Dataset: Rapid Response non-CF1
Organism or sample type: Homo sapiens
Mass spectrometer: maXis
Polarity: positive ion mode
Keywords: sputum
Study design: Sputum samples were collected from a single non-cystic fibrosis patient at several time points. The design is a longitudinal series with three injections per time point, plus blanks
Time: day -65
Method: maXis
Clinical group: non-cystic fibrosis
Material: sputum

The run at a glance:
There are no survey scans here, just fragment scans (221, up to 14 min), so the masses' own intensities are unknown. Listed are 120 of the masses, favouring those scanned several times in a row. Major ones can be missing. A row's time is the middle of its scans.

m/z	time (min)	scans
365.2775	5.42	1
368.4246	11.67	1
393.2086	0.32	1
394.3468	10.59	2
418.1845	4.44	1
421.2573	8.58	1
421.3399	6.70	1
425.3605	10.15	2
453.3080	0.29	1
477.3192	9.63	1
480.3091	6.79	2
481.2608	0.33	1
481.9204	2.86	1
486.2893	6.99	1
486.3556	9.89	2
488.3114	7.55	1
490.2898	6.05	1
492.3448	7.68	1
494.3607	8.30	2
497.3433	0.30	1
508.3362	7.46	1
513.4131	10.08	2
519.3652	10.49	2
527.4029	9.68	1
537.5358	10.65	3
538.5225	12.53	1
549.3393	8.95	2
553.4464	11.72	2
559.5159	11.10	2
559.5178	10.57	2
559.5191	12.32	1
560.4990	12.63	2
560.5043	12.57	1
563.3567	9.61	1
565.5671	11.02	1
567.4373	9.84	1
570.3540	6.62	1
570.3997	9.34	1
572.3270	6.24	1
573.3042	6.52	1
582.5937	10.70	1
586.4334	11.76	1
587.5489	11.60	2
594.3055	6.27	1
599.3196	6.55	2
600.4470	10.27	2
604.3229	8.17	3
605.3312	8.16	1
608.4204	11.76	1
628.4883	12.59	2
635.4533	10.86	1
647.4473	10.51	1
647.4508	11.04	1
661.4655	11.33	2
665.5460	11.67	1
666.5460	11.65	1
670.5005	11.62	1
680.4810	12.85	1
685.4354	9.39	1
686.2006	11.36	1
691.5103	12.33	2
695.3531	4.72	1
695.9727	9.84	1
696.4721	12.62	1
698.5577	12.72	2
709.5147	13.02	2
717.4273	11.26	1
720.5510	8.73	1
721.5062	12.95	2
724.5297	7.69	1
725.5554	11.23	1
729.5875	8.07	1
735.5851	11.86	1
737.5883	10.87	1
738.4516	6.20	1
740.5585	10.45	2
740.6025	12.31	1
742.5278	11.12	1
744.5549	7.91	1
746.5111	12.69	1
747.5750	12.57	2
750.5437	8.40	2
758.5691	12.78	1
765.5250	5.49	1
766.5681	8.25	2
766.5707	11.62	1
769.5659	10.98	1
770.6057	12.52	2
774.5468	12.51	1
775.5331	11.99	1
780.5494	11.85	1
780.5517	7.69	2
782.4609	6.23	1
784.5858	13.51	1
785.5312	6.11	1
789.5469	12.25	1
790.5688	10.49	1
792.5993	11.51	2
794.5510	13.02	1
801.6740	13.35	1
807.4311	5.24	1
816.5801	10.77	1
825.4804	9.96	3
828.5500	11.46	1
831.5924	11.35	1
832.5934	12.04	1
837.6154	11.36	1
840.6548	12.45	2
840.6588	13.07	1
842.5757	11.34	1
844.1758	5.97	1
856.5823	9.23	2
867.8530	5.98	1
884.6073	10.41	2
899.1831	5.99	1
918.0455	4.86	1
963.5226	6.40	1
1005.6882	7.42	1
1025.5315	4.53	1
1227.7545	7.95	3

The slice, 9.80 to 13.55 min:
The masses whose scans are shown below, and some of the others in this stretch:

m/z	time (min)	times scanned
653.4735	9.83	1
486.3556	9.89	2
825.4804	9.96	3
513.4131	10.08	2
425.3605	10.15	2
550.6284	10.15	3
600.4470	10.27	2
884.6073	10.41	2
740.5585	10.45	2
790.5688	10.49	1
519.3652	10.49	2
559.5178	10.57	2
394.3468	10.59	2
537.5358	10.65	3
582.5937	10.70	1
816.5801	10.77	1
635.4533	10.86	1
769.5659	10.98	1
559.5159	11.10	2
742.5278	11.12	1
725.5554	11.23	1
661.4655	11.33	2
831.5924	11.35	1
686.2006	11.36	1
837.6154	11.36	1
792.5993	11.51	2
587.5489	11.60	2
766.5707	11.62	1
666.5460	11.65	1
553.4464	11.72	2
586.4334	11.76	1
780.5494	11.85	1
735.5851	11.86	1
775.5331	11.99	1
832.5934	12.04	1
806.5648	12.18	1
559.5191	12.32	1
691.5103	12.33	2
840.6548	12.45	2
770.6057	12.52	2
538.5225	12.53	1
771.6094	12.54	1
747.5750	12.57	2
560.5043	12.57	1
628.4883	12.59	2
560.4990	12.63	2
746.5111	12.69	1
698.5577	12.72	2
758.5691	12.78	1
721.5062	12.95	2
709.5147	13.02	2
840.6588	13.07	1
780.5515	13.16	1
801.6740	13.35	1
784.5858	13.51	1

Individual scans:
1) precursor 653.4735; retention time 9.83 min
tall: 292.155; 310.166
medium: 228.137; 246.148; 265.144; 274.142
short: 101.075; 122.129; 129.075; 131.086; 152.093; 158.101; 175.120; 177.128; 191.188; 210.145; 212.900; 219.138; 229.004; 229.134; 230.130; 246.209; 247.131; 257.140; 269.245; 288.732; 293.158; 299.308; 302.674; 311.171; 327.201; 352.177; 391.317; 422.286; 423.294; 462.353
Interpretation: Ion formula probably C36H65N2O8+.
Peak formulas, by exact mass:
  131.086 C10H11+
  177.128 C12H17O+
  219.138 C14H19O2+
  228.137 C15H18NO+
  229.134 C14H17N2O+
  246.148 C15H20NO2+
  247.131 C15H19O3+
  265.144 C15H21O4+
  292.155 C16H22NO4+
  327.201 C14H31O8+
  352.177 C18H26NO6+
  391.317 C20H43N2O5+
  423.294 C21H43O8+

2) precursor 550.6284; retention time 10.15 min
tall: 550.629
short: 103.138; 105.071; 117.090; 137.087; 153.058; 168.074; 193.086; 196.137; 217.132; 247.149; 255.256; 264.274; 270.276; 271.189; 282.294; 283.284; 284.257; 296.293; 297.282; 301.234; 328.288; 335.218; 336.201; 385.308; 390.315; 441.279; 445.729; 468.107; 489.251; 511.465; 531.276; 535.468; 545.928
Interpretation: Ion formula probably C38H80N+.

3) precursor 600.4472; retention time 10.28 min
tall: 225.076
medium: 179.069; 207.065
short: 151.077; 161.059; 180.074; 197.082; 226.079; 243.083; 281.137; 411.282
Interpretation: Likely formula C33H58O8 ([M+NH4]+, ion C33H62NO8+). Likely class: Carboxylic acids and derivatives.
Peak formulas, by exact mass:
  161.059 C10H9O2+
  179.069 C10H11O3+
  207.065 C11H11O4+
  225.076 C11H13O5+
  281.137 C15H21O5+

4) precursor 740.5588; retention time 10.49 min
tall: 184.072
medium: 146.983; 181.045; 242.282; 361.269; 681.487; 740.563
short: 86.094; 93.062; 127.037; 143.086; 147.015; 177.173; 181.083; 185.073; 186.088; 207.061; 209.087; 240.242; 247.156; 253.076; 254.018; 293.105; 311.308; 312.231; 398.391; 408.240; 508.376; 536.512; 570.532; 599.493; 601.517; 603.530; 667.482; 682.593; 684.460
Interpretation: Likely formula C42H78NO7P ([M+H]+, ion C42H79NO7P+). Likely class: Glycerophospholipids.
Peak formulas, by exact mass:
  143.086 C11H11+
  186.088 C5H17NO4P+
  247.156 C15H21NO2+•
  508.376 C26H55NO6P+
  601.517 C39H69O4+
  603.530 C39H71O4+
  681.487 C39H70O7P+ (loss of C3H9N)
  740.563 C42H79NO7P+ precursor

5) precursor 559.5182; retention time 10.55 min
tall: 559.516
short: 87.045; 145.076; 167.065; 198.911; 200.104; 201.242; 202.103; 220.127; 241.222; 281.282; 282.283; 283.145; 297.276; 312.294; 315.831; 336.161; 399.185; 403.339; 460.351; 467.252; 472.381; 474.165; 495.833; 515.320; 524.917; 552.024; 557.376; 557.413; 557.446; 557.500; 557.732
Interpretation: Ion formula probably C34H68N2NaO2+. This ion alone may not settle the call.

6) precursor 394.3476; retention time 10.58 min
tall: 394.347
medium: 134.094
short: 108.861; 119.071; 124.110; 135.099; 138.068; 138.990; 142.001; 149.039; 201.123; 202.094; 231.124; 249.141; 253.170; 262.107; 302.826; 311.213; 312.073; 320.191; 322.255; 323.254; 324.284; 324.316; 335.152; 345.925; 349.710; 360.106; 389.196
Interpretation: Ion formula probably C28H44N+. This scan alone may not settle the call.

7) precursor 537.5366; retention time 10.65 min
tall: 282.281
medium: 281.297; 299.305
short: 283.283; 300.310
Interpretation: Ion formula C34H69N2O2+; adduct and structure open.

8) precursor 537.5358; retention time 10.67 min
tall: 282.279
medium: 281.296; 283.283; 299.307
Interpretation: [M+H]+ of C34H68N2O2; a weak lead is N-[2-(hexadecanoylamino)ethyl]hexadecanamide, CCCCCCCCCCCCCCCC(=O)NCCNC(=O)CCCCCCCCCCCCCCC or something close to it. Likely class: Fatty Acyls.
Peak formulas, by exact mass:
  281.296 C18H37N2+
  282.279 C18H36NO+
  299.307 C18H39N2O+

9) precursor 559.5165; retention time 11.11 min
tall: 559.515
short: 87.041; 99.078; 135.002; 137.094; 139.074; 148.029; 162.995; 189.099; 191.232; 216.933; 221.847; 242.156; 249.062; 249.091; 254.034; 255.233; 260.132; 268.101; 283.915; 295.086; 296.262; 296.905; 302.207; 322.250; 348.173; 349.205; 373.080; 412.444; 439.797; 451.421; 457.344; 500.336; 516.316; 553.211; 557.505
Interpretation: Ion formula C34H68N2NaO2+; adduct and structure open. This ion alone may not settle the call.

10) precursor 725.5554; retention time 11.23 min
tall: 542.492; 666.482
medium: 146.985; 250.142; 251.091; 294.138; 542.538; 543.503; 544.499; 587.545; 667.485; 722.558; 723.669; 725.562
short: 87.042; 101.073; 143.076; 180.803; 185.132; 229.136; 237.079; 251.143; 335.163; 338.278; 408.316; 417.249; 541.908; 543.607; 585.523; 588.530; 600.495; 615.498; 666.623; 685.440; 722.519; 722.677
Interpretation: A weak lead: SM 34:1;O2, C39H79N2O6P, [M+Na]+.
Peak formulas, by exact mass:
  185.132 C14H17+
  250.142 C12H21NNaO3+
  588.530 C36H71NNaO3+
  666.482 C36H70NNaO6P+ (loss of C3H9N)
  725.562 C39H79N2NaO6P+ precursor

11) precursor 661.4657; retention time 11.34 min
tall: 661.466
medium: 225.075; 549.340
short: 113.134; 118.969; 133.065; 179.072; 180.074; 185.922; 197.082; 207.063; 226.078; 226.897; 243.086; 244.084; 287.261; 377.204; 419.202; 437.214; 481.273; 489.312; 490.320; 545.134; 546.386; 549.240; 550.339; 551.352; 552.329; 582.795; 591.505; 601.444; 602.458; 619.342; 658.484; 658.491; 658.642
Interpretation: Ion formula probably C37H66NaO8+. This ion alone may not settle the call.

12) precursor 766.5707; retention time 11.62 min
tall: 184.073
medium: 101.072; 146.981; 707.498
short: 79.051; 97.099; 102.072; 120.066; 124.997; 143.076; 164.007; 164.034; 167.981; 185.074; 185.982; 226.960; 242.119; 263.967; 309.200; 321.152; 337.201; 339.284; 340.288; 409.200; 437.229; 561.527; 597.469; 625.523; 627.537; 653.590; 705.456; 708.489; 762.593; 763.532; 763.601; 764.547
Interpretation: Ion formula probably C44H81NO7P+.

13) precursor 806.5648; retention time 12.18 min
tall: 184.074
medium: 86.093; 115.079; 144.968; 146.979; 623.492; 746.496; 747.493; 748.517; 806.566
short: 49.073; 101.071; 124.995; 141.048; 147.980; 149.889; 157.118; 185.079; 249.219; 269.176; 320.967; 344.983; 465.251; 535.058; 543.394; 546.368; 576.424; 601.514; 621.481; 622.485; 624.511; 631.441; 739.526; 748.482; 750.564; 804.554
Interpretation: Ion formula probably C44H82NNaO8P+. This ion alone may not settle the call.

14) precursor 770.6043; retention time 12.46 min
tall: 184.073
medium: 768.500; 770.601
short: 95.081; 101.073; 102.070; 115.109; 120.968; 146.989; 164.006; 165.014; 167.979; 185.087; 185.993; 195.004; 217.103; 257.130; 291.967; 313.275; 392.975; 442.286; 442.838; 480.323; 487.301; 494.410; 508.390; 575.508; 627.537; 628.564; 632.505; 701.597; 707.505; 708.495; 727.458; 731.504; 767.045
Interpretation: Probably PC O-36:3, C44H85NO7P, as [M]+.
Peak formulas, by exact mass:
  120.968 C2H2O4P+
  195.004 C5H8O6P+
  257.130 C13H22O3P+
  508.390 C30H55NO3P+
  627.537 C41H71O4+
  628.564 C41H74NO3+
  770.601 C44H85NO7P+ precursor

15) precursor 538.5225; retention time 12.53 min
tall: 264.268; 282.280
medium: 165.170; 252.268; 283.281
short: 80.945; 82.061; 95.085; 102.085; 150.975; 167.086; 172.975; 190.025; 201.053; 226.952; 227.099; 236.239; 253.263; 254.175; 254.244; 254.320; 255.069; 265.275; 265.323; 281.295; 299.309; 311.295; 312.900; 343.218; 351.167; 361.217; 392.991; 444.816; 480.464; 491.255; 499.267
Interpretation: A weak lead: Cer 34:1;O2, C34H67NO3, [M+H]+.
Peak formulas, by exact mass:
  95.085 C7H11+
  252.268 C17H34N+
  264.268 C18H34N+
  282.280 C18H36NO+
  311.295 C20H39O2+

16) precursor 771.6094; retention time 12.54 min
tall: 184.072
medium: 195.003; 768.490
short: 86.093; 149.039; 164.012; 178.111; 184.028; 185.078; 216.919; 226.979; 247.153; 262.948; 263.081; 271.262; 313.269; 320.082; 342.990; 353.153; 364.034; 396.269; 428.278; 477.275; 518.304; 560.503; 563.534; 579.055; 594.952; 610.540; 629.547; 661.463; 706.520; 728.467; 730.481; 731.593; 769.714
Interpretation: A weak lead: PC O-36:3, C44H84NO7P, [M+H]+. The selected precursor is its M+1 isotope peak.

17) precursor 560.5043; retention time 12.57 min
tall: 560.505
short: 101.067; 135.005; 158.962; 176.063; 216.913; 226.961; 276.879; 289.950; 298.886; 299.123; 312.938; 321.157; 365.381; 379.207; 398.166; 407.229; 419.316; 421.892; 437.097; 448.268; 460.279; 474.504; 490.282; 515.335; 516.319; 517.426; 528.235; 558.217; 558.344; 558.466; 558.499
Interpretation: Appears at about the same time as scan 15, and together they fit one molecule, C34H67NO3, as [M+H]+ there and [M+Na]+ here. So this ion is probably C34H67NNaO3+.

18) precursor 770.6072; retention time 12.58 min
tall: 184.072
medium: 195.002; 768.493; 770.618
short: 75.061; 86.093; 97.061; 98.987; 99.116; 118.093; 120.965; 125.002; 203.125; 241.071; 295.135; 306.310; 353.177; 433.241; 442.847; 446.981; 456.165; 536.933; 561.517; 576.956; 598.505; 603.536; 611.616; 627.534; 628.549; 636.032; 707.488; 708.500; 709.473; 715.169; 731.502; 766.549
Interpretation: Likely formula C44H84NO7P ([M+H]+, ion C44H85NO7P+).
Peak formulas, by exact mass:
  99.116 C7H15+
  603.536 C39H71O4+
  627.534 C41H71O4+

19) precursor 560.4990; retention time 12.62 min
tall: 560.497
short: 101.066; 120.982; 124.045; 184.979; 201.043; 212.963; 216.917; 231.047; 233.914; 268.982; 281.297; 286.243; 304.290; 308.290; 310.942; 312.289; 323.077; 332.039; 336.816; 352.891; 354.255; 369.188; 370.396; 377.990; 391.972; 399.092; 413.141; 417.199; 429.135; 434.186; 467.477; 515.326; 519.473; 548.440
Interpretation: Ion formula C34H67NNaO3+; adduct and structure open. This ion alone may not settle the call.

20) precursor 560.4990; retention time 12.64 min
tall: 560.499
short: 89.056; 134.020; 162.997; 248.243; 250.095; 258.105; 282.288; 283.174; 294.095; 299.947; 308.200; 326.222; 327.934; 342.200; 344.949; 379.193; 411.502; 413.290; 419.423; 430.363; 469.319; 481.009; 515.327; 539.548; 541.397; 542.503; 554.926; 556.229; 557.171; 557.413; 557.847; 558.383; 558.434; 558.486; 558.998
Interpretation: Ion formula C34H67NNaO3+; adduct and structure open. This ion alone may not settle the call.

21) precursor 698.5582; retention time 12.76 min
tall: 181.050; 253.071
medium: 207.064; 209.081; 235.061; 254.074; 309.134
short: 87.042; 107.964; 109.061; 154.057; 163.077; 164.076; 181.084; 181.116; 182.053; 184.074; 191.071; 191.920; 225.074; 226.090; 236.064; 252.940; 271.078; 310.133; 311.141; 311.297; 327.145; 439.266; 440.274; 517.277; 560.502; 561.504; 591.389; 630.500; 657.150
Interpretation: Ion formula probably C40H76NO8+.
Peak formulas, by exact mass:
  181.050 C9H9O4+
  191.071 C11H11O3+
  207.064 C11H11O4+
  209.081 C11H13O4+
  235.061 C12H11O5+
  253.071 C12H13O6+
  309.134 C16H21O6+
  327.145 C16H23O7+
  560.502 C36H66NO3+

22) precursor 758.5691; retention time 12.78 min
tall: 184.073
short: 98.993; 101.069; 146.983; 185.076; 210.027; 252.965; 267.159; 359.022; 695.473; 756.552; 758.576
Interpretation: Likely formula C42H80NO8P ([M+H]+, ion C42H81NO8P+). Likely class: Glycerophospholipids.
Peak formulas, by exact mass:
  267.159 C15H23O4+
  758.576 C42H81NO8P+ precursor

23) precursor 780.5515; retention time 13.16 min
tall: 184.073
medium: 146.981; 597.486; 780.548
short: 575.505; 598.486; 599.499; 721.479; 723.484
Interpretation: Ion formula probably C42H80NNaO8P+. Likely class: Glycerophospholipids.
Peak formulas, by exact mass:
  146.981 C2H5NaO4P+
  575.505 C37H67O4+
  599.499 C37H68NaO4+
  721.479 C39H71NaO8P+ (loss of C3H9N)
  780.548 C42H80NNaO8P+ precursor

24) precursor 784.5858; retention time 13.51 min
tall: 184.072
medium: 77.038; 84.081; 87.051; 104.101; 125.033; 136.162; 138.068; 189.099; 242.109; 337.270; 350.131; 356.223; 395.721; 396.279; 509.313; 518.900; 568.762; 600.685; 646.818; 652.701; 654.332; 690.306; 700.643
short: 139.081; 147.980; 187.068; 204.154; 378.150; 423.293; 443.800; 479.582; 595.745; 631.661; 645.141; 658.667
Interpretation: Ion formula probably C44H83NO8P+.

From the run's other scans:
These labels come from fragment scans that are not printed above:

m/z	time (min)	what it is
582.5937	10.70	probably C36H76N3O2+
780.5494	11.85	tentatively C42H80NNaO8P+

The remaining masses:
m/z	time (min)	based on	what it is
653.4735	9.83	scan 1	tentatively C36H65N2O8+
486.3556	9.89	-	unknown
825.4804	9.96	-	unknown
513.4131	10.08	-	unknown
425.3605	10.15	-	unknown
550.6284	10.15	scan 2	tentatively C38H80N+
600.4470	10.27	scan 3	probably C33H58O8 [M+NH4]+
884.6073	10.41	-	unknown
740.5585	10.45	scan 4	probably C42H78NO7P [M+H]+
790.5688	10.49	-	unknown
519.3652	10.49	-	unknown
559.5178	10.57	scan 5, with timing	probably [M+Na]+ of the molecule that gives 537.5358 (tentatively N-[2-(hexadecanoylamino)ethyl]hexadecanamide or an isomer), usually a lab contaminant
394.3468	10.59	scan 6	tentatively C28H44N+
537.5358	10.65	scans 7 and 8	tentatively N-[2-(hexadecanoylamino)ethyl]hexadecanamide or an isomer, C34H68N2O2 [M+H]+, usually a lab contaminant
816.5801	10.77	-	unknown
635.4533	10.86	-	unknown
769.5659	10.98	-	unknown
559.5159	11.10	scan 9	probably C34H68N2NaO2+
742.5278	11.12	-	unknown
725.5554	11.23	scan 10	tentatively SM 34:1;O2, C39H79N2O6P [M+Na]+
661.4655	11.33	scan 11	tentatively C37H66NaO8+
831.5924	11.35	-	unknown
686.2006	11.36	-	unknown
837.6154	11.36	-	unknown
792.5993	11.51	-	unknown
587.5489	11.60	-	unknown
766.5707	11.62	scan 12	tentatively C44H81NO7P+
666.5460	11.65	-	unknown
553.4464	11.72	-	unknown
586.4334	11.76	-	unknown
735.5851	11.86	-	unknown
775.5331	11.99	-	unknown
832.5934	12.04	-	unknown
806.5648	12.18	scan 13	tentatively C44H82NNaO8P+
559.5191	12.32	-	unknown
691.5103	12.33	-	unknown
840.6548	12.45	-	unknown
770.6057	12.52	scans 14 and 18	likely PC O-36:3, C44H85NO7P [M]+
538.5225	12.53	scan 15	tentatively Cer 34:1;O2, C34H67NO3 [M+H]+
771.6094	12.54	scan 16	perhaps an isotope peak of C44H85NO7P+
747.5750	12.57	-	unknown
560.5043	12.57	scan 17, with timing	probably [M+Na]+ of the molecule that gives 538.5225 (tentatively Cer 34:1;O2)
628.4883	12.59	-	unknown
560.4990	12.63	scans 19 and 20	probably C34H67NNaO3+
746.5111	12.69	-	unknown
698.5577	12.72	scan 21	tentatively C40H76NO8+
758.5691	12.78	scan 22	probably C42H80NO8P [M+H]+
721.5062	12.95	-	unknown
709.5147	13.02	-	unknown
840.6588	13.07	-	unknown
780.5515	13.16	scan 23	tentatively C42H80NNaO8P+
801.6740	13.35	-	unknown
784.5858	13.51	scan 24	tentatively C44H83NO8P+

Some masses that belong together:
- At 10.65 min, 2 masses probably come from one molecule, tentatively N-[2-(hexadecanoylamino)ethyl]hexadecanamide or an isomer (C34H68N2O2), usually a lab contaminant: 537.5358 [M+H]+ and 559.5178 [M+Na]+.
- At 12.53 min, 2 masses probably come from one molecule, tentatively Cer 34:1;O2 (C34H67NO3): 538.5225 [M+H]+ and 560.5043 [M+Na]+.